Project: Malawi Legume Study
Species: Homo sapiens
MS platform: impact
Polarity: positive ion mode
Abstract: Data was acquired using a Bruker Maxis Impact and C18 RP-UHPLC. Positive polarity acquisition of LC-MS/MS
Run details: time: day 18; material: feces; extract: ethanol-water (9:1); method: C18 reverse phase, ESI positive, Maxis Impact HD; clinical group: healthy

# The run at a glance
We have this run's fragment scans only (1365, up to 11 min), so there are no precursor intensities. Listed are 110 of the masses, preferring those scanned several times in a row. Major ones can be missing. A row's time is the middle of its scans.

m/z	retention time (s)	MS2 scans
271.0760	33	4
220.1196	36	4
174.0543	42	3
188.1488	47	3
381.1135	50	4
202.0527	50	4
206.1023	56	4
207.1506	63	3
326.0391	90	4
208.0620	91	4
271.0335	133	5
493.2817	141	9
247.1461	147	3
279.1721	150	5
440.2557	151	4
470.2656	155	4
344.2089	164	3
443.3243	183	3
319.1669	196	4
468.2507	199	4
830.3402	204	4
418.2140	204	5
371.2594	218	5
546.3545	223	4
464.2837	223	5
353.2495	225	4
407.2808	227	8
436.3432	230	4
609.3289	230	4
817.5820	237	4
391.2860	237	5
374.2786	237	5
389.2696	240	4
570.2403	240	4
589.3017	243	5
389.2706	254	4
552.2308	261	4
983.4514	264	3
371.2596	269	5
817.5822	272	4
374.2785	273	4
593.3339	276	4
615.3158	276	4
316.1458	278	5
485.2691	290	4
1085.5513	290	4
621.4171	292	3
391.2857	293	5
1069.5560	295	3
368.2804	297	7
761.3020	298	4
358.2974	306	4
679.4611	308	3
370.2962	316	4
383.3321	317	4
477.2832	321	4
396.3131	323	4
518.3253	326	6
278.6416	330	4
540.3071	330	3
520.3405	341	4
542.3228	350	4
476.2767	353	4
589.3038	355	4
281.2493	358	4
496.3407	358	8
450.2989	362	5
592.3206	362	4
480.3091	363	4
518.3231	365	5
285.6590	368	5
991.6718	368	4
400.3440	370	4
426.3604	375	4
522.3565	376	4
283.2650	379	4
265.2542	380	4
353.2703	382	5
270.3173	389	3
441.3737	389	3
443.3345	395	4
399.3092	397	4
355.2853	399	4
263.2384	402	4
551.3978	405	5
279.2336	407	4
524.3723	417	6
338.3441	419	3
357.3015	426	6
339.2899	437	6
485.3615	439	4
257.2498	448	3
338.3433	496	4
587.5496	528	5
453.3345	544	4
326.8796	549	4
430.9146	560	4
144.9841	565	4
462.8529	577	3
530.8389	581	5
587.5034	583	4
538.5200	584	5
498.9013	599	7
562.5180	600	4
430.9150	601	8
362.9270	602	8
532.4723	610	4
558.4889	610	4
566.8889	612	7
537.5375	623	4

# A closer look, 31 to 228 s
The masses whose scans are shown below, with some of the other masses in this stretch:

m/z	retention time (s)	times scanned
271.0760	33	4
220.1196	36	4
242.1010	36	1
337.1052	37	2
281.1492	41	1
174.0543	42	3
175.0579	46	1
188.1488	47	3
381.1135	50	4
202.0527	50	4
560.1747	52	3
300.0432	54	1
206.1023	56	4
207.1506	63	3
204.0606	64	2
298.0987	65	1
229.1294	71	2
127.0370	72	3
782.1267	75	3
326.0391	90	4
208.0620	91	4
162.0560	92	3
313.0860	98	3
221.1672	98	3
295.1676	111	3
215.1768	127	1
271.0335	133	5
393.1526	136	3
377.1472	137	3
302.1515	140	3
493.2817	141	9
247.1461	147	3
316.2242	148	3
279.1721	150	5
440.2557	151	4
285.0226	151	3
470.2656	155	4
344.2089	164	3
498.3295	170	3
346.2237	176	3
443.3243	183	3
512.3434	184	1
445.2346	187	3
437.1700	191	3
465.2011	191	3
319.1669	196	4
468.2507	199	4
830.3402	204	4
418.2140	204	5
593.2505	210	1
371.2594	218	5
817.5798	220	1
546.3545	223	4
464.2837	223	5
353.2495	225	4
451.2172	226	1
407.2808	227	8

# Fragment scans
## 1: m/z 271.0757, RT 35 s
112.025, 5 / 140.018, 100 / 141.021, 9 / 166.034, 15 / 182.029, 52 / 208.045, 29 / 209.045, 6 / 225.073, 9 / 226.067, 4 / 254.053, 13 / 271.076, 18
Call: [M+H]+ of C11H14N2O4S, probably 3-(Cystein-S-yl)paracetamol, CC(=O)Nc1ccc(O)c(SCC(N)C(=O)O)c1. Class: Carboxylic acids and derivatives.
Peak assignments: 271.076: C11H15N2O4S+ precursor; 254.053: C11H12NO4S+ (loss of NH3); 225.073: C10H13N2O2S+ (loss of CH2O2); 208.045: C10H10NO2S+ (loss of CH5NO2); 182.029: C8H8NO2S+ from *Sc1cc(NC(C)=O)ccc1O; 166.034: C8H8NOS+; 140.018: C6H6NOS+
Candidates for C11H14N2O4S [M+H]+, with the chance of each: 3-(Cystein-S-yl)paracetamol, CC(=O)Nc1ccc(O)c(SCC(N)C(=O)O)c1 (0.72); CC(=O)Nc1ccc(O)cc1SCC(N)C(=O)O (0.04); something else (0.24)

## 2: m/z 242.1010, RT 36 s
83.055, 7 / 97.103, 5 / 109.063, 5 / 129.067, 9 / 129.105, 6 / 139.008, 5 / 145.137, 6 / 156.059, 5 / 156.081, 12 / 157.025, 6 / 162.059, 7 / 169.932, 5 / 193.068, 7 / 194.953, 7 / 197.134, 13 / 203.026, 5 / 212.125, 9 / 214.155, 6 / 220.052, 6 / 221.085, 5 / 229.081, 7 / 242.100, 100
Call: Tentative composition C9H17NNaO5+. This ion alone may not settle the call.

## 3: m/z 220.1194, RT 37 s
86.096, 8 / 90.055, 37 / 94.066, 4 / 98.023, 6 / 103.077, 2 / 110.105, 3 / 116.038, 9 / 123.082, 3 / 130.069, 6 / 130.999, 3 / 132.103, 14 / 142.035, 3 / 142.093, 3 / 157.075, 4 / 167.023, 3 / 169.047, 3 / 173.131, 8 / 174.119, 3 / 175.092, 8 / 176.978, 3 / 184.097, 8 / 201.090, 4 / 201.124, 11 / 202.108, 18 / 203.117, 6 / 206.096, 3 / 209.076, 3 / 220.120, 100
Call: Ion C9H18NO5+, likely [M+H]+ of C9H17NO5; structure open.
Peak assignments: 220.120: C9H18NO5+ precursor; 202.108: C9H16NO4+ (loss of H2O); 184.097: C9H14NO3+ (loss of 2 H2O); 132.103: C6H14NO2+ (loss of C3H4O3); 123.082: C8H11O+; 103.077: C5H11O2+; 98.023: C4H4NO2+; 94.066: C6H8N+; 90.055: C3H8NO2+; 86.096: C5H12N+
Candidates for C9H17NO5 [M+H]+, with the chance of each: pantothenic acid, CC(C)(CO)C(O)C(=O)NCCC(=O)O (0.36); 2-[(2,4-dihydroxy-3-methylpentanoyl)amino]propanoic acid, CC(NC(=O)C(O)C(C)C(C)O)C(=O)O (0.04); 2-[(2,4-dihydroxy-3,3-dimethylbutanoyl)amino]propanoic acid, CC(NC(=O)C(O)C(C)(C)CO)C(=O)O (0.04); something else (0.56)

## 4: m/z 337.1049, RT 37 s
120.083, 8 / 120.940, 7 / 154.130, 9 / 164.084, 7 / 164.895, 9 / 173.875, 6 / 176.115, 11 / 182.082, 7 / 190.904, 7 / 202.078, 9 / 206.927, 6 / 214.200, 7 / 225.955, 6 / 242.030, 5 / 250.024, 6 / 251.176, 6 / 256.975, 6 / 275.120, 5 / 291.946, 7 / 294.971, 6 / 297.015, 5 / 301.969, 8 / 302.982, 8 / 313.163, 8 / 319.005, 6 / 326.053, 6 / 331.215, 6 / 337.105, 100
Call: Tentative composition C18H18NaO5+. This ion alone may not settle the call.

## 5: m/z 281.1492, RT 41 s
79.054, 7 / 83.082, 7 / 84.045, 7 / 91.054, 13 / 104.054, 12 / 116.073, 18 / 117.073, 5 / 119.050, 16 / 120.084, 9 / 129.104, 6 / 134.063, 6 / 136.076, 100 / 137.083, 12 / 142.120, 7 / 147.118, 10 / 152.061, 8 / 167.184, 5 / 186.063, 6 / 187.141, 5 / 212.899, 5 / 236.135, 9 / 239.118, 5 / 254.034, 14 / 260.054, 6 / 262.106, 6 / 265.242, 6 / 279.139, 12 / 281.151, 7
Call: Ion C14H21N2O4+, likely [M+H]+ of C14H20N2O4; structure open. Class: Carboxylic acids and derivatives.
Peak assignments: 281.151: C14H21N2O4+ precursor; 147.118: C11H15+; 137.083: C5H13O4+; 136.076: C8H10NO+; 134.063: C8H8NO+; 129.104: C6H13N2O+; 119.050: C8H7O+; 91.054: C7H7+; 84.045: C4H6NO+; 79.054: C6H7+
Candidates for C14H20N2O4 [M+H]+, with the chance of each: Tyrosyl-Valine, CC(C)C(NC(=O)C(N)Cc1ccc(O)cc1)C(=O)O (0.16); CCCC(NC(=O)C(N)Cc1ccc(O)cc1)C(=O)O (in silico) (0.05); something else (0.79)

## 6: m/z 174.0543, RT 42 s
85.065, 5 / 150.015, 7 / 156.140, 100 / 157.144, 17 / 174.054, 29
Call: Tentative composition C8H9NNaO2+. This ion alone may not settle the call.

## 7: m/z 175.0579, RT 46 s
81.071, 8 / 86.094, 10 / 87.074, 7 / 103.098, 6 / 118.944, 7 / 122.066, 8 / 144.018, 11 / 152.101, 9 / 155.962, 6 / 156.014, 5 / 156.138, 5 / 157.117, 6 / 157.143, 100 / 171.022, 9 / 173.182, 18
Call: No confident match or formula.

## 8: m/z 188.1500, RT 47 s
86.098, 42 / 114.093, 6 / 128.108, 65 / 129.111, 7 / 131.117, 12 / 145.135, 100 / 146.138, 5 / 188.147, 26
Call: Small ions: 86.098 C5H12N+. Often a marker: 86.098 (leucine or isoleucine immonium); isomers are possible.

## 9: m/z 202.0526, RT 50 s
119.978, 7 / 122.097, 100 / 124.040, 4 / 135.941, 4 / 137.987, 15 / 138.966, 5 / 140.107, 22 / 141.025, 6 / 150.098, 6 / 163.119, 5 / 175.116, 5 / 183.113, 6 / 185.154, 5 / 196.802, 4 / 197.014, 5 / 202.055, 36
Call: [M+Na]+ of C6H13NO3S, probably Cyclamate, O=S(=O)(O)NC1CCCCC1. A better scan would help confirm this.
Peak assignments: 122.097: C6H13NNa+ (loss of SO3)
Candidates for C6H13NO3S [M+Na]+, with the chance of each: Cyclamate, O=S(=O)(O)NC1CCCCC1 (0.86); something else (0.14)

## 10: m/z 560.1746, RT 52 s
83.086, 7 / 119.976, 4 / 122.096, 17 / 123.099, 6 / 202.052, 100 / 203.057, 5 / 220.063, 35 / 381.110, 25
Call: Tentative formulas, best first: C20H35NO15P+ 0.17. Small ions: 83.086 C6H11+.

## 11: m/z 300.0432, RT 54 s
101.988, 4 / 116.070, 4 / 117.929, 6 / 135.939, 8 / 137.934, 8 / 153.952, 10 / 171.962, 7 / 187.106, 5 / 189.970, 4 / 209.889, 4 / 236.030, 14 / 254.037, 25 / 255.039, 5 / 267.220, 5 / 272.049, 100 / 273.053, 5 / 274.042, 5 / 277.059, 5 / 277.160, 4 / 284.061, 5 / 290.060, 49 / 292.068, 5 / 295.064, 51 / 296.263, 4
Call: Neutral losses: CO to 272.049, CH2O2 to 254.037, CH2O2 + H2O to 236.030.

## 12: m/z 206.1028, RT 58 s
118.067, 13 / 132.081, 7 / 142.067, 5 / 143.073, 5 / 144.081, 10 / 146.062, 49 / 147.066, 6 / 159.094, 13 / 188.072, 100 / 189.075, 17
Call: Unassigned.

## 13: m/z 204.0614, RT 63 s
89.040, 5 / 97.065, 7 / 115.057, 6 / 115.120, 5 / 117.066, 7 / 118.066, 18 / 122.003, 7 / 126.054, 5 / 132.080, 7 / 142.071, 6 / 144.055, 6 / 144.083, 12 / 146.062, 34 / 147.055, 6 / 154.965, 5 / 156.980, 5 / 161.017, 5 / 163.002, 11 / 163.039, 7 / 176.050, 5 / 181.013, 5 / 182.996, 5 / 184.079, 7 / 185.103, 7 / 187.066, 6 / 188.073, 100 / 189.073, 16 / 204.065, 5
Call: Tentative composition C9H11NNaO3+. This ion alone may not settle the call. Much of the strong signal is not assigned to this ion.

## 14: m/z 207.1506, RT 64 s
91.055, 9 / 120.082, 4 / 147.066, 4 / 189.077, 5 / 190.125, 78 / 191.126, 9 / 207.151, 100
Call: Ion C12H19N2O+, likely [M+H]+ of C12H18N2O; structure open. A better scan would help confirm this.
Peak assignments: 207.151: C12H19N2O+ precursor; 190.125: C12H16NO+ (loss of NH3); 120.082: C8H10N+ (loss of C4H9NO); 91.055: C7H7+

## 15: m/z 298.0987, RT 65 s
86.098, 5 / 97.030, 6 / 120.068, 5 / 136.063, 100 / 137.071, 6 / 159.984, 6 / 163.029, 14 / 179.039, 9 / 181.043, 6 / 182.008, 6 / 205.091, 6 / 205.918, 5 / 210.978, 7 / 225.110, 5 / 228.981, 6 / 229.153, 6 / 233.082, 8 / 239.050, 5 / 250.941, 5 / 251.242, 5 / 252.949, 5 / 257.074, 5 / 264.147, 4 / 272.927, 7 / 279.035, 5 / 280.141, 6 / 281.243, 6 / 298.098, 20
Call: [M+H]+ of C11H15N5O3S; best candidate, uncertain: 5'-methylthioadenosine, CSCC1OC(n2cnc3c(N)ncnc32)C(O)C1O. Class: 5'-deoxyribonucleosides.
Peak assignments: 298.098: C11H16N5O3S+ precursor; 257.074: C9H13N4O3S+ (loss of C2H3N); 239.050: C10H11N2O3S+ (loss of CH5N3); 179.039: C7H7N4S+; 159.984: C3H2N3O3S+; 136.063: C5H6N5+; 97.030: C5H5O2+; 86.098: C5H12N+
Candidates for C11H15N5O3S [M+H]+, with the chance of each: 5'-methylthioadenosine, CSCC1OC(n2cnc3c(N)ncnc32)C(O)C1O (0.56); CSC1C(O)C(CO)OC1n1cnc2c(N)ncnc21 (0.03); something else (0.41)

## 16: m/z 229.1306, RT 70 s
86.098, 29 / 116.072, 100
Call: Tentative composition C12H18N2NaO+. This ion alone may not settle the call. Much of the strong signal is not assigned to this ion.

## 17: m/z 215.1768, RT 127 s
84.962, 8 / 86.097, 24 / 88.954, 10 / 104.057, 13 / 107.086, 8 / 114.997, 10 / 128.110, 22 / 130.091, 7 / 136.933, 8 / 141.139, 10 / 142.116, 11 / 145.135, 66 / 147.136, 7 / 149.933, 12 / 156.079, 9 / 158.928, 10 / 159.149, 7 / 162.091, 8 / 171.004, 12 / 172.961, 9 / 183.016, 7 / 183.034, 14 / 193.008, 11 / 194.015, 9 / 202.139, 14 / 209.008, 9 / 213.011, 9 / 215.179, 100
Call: Tentative composition C11H23N2O2+.

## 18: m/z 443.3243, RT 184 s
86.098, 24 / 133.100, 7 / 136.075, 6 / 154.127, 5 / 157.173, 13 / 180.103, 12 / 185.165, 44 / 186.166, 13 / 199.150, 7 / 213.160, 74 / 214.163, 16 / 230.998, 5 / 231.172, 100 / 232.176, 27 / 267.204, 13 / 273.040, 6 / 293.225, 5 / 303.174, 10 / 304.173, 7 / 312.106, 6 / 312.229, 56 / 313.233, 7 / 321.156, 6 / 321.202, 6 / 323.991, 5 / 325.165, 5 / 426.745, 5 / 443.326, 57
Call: Tentative composition C22H43N4O5+.
Peak assignments: 443.326: C22H43N4O5+ precursor; 312.229: C16H30N3O3+; 293.225: C17H29N2O2+; 267.204: C10H27N4O4+; 231.172: C11H23N2O3+; 213.160: C11H21N2O2+; 199.150: C15H19+; 185.165: C10H21N2O+; 180.103: C10H14NO2+; 157.173: C9H21N2+; 133.100: C10H13+; 86.098: C5H12N+
Candidates for C22H42N4O5 [M+H]+, with the chance of each: CC(C)CC(NC(=O)C(NC(=O)C(CC(C)C)NC(=O)C(N)C(C)C)C(C)C)C(=O)O (0.15); CCC(C)C(N)C(=O)NC(C(=O)OC(=O)C(NC(=O)C(N)C(C)CC)C(C)C)C(C)C (0.03); something else (0.82)

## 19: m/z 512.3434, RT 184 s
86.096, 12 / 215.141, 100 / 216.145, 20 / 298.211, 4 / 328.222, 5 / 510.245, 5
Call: Ion C25H46N5O6+, likely [M+H]+ of C25H45N5O6; structure open. A better scan would help confirm this.
Peak assignments: 215.141: C10H19N2O3+; 86.096: C5H12N+

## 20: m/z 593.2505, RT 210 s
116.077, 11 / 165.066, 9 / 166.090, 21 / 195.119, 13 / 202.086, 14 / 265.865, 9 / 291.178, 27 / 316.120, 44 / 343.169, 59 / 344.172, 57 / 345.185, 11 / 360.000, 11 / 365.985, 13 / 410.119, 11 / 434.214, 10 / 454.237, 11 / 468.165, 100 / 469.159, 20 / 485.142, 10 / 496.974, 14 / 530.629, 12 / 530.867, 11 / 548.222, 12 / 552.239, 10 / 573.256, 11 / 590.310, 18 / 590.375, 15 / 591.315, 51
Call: Level 4: C33H34F2N2O6 | [M+H]+.
Peak assignments: 548.222: C32H32F2NO5+ (loss of CH3NO); 468.165: C26H24F2NO5+; 202.086: C12H12NO2+; 166.090: C6H13FNO3+

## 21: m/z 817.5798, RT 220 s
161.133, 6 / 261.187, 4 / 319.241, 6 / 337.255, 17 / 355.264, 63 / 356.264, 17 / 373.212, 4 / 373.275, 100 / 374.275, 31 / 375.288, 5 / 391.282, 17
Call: Tentative composition C48H81O10+.
Peak assignments: 391.282: C24H39O4+; 375.288: C24H39O3+; 373.275: C24H37O3+; 373.212: C15H33O10+; 355.264: C24H35O2+; 337.255: C24H33O+; 319.241: C24H31+; 261.187: C17H25O2+; 161.133: C12H17+

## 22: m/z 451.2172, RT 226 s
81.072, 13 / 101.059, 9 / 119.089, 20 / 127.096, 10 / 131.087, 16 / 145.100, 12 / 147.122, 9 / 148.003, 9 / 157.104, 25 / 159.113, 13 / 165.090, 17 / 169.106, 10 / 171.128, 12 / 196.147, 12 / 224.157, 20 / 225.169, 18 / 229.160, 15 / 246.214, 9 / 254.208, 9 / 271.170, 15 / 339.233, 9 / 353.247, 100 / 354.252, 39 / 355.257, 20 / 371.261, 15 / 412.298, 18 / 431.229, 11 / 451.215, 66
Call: Neutral losses: SO3 to 371.261. Small ions: 81.072 C6H9+.

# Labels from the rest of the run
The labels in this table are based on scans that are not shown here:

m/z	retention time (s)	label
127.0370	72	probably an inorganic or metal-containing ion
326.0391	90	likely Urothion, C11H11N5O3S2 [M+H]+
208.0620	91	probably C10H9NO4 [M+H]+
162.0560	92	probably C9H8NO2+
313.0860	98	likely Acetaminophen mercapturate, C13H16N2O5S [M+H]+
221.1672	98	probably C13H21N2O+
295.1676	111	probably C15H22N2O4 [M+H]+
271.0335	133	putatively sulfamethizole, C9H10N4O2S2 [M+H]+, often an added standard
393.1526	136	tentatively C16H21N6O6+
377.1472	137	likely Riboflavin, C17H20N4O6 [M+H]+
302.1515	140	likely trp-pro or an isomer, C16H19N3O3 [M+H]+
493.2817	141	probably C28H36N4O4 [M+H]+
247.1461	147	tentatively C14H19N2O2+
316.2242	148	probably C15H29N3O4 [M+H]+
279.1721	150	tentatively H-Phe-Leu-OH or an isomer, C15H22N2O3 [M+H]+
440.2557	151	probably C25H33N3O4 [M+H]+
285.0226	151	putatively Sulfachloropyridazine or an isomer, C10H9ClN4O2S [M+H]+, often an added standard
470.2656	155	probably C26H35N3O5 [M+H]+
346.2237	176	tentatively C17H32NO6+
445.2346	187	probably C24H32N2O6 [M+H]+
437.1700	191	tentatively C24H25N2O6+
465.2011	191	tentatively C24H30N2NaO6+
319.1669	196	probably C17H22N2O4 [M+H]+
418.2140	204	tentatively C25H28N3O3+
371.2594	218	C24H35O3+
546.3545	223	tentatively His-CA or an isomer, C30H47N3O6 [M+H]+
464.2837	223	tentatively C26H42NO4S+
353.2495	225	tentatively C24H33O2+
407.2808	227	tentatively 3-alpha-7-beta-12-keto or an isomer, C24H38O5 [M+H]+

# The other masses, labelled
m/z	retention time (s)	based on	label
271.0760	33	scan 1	likely 3-(Cystein-S-yl)paracetamol, C11H14N2O4S [M+H]+
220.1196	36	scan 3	probably C9H17NO5 [M+H]+
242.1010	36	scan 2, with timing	probably [M+Na]+ of the molecule that gives 220.1196 (C9H17NO5)
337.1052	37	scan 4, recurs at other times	tentatively C18H18NaO5+ (perhaps background, or a peak's tail)
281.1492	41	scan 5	probably C14H20N2O4 [M+H]+
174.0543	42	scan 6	tentatively C8H9NNaO2+
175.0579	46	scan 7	unknown
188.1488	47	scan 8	unknown
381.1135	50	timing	probably [2M+Na]+ of the molecule that gives 202.0527 (likely Cyclamate)
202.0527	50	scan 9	likely Cyclamate, C6H13NO3S [M+Na]+
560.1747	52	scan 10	unknown
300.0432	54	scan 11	unknown
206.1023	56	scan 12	unknown
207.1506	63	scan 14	probably C12H18N2O [M+H]+
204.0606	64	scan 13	tentatively C9H11NNaO3+ (the spectrum may be mixed)
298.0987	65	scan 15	tentatively 5'-methylthioadenosine, C11H15N5O3S [M+H]+
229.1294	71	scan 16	tentatively C12H18N2NaO+ (the spectrum may be mixed)
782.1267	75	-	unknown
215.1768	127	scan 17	tentatively C11H23N2O2+
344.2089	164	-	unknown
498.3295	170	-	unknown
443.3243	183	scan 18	tentatively C22H43N4O5+
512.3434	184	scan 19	probably C25H45N5O6 [M+H]+
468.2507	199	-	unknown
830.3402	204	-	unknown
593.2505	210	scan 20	probably C33H34F2N2O6 [M+H]+
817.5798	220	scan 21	tentatively C48H81O10+
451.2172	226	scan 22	unknown

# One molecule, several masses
- At 36 s, 2 masses probably come from one molecule, C9H17NO5: 220.1196 [M+H]+ and 242.1010 [M+Na]+.
- At 50 s, 2 masses probably come from one molecule, likely Cyclamate (C6H13NO3S): 202.0527 [M+Na]+ and 381.1135 [2M+Na]+.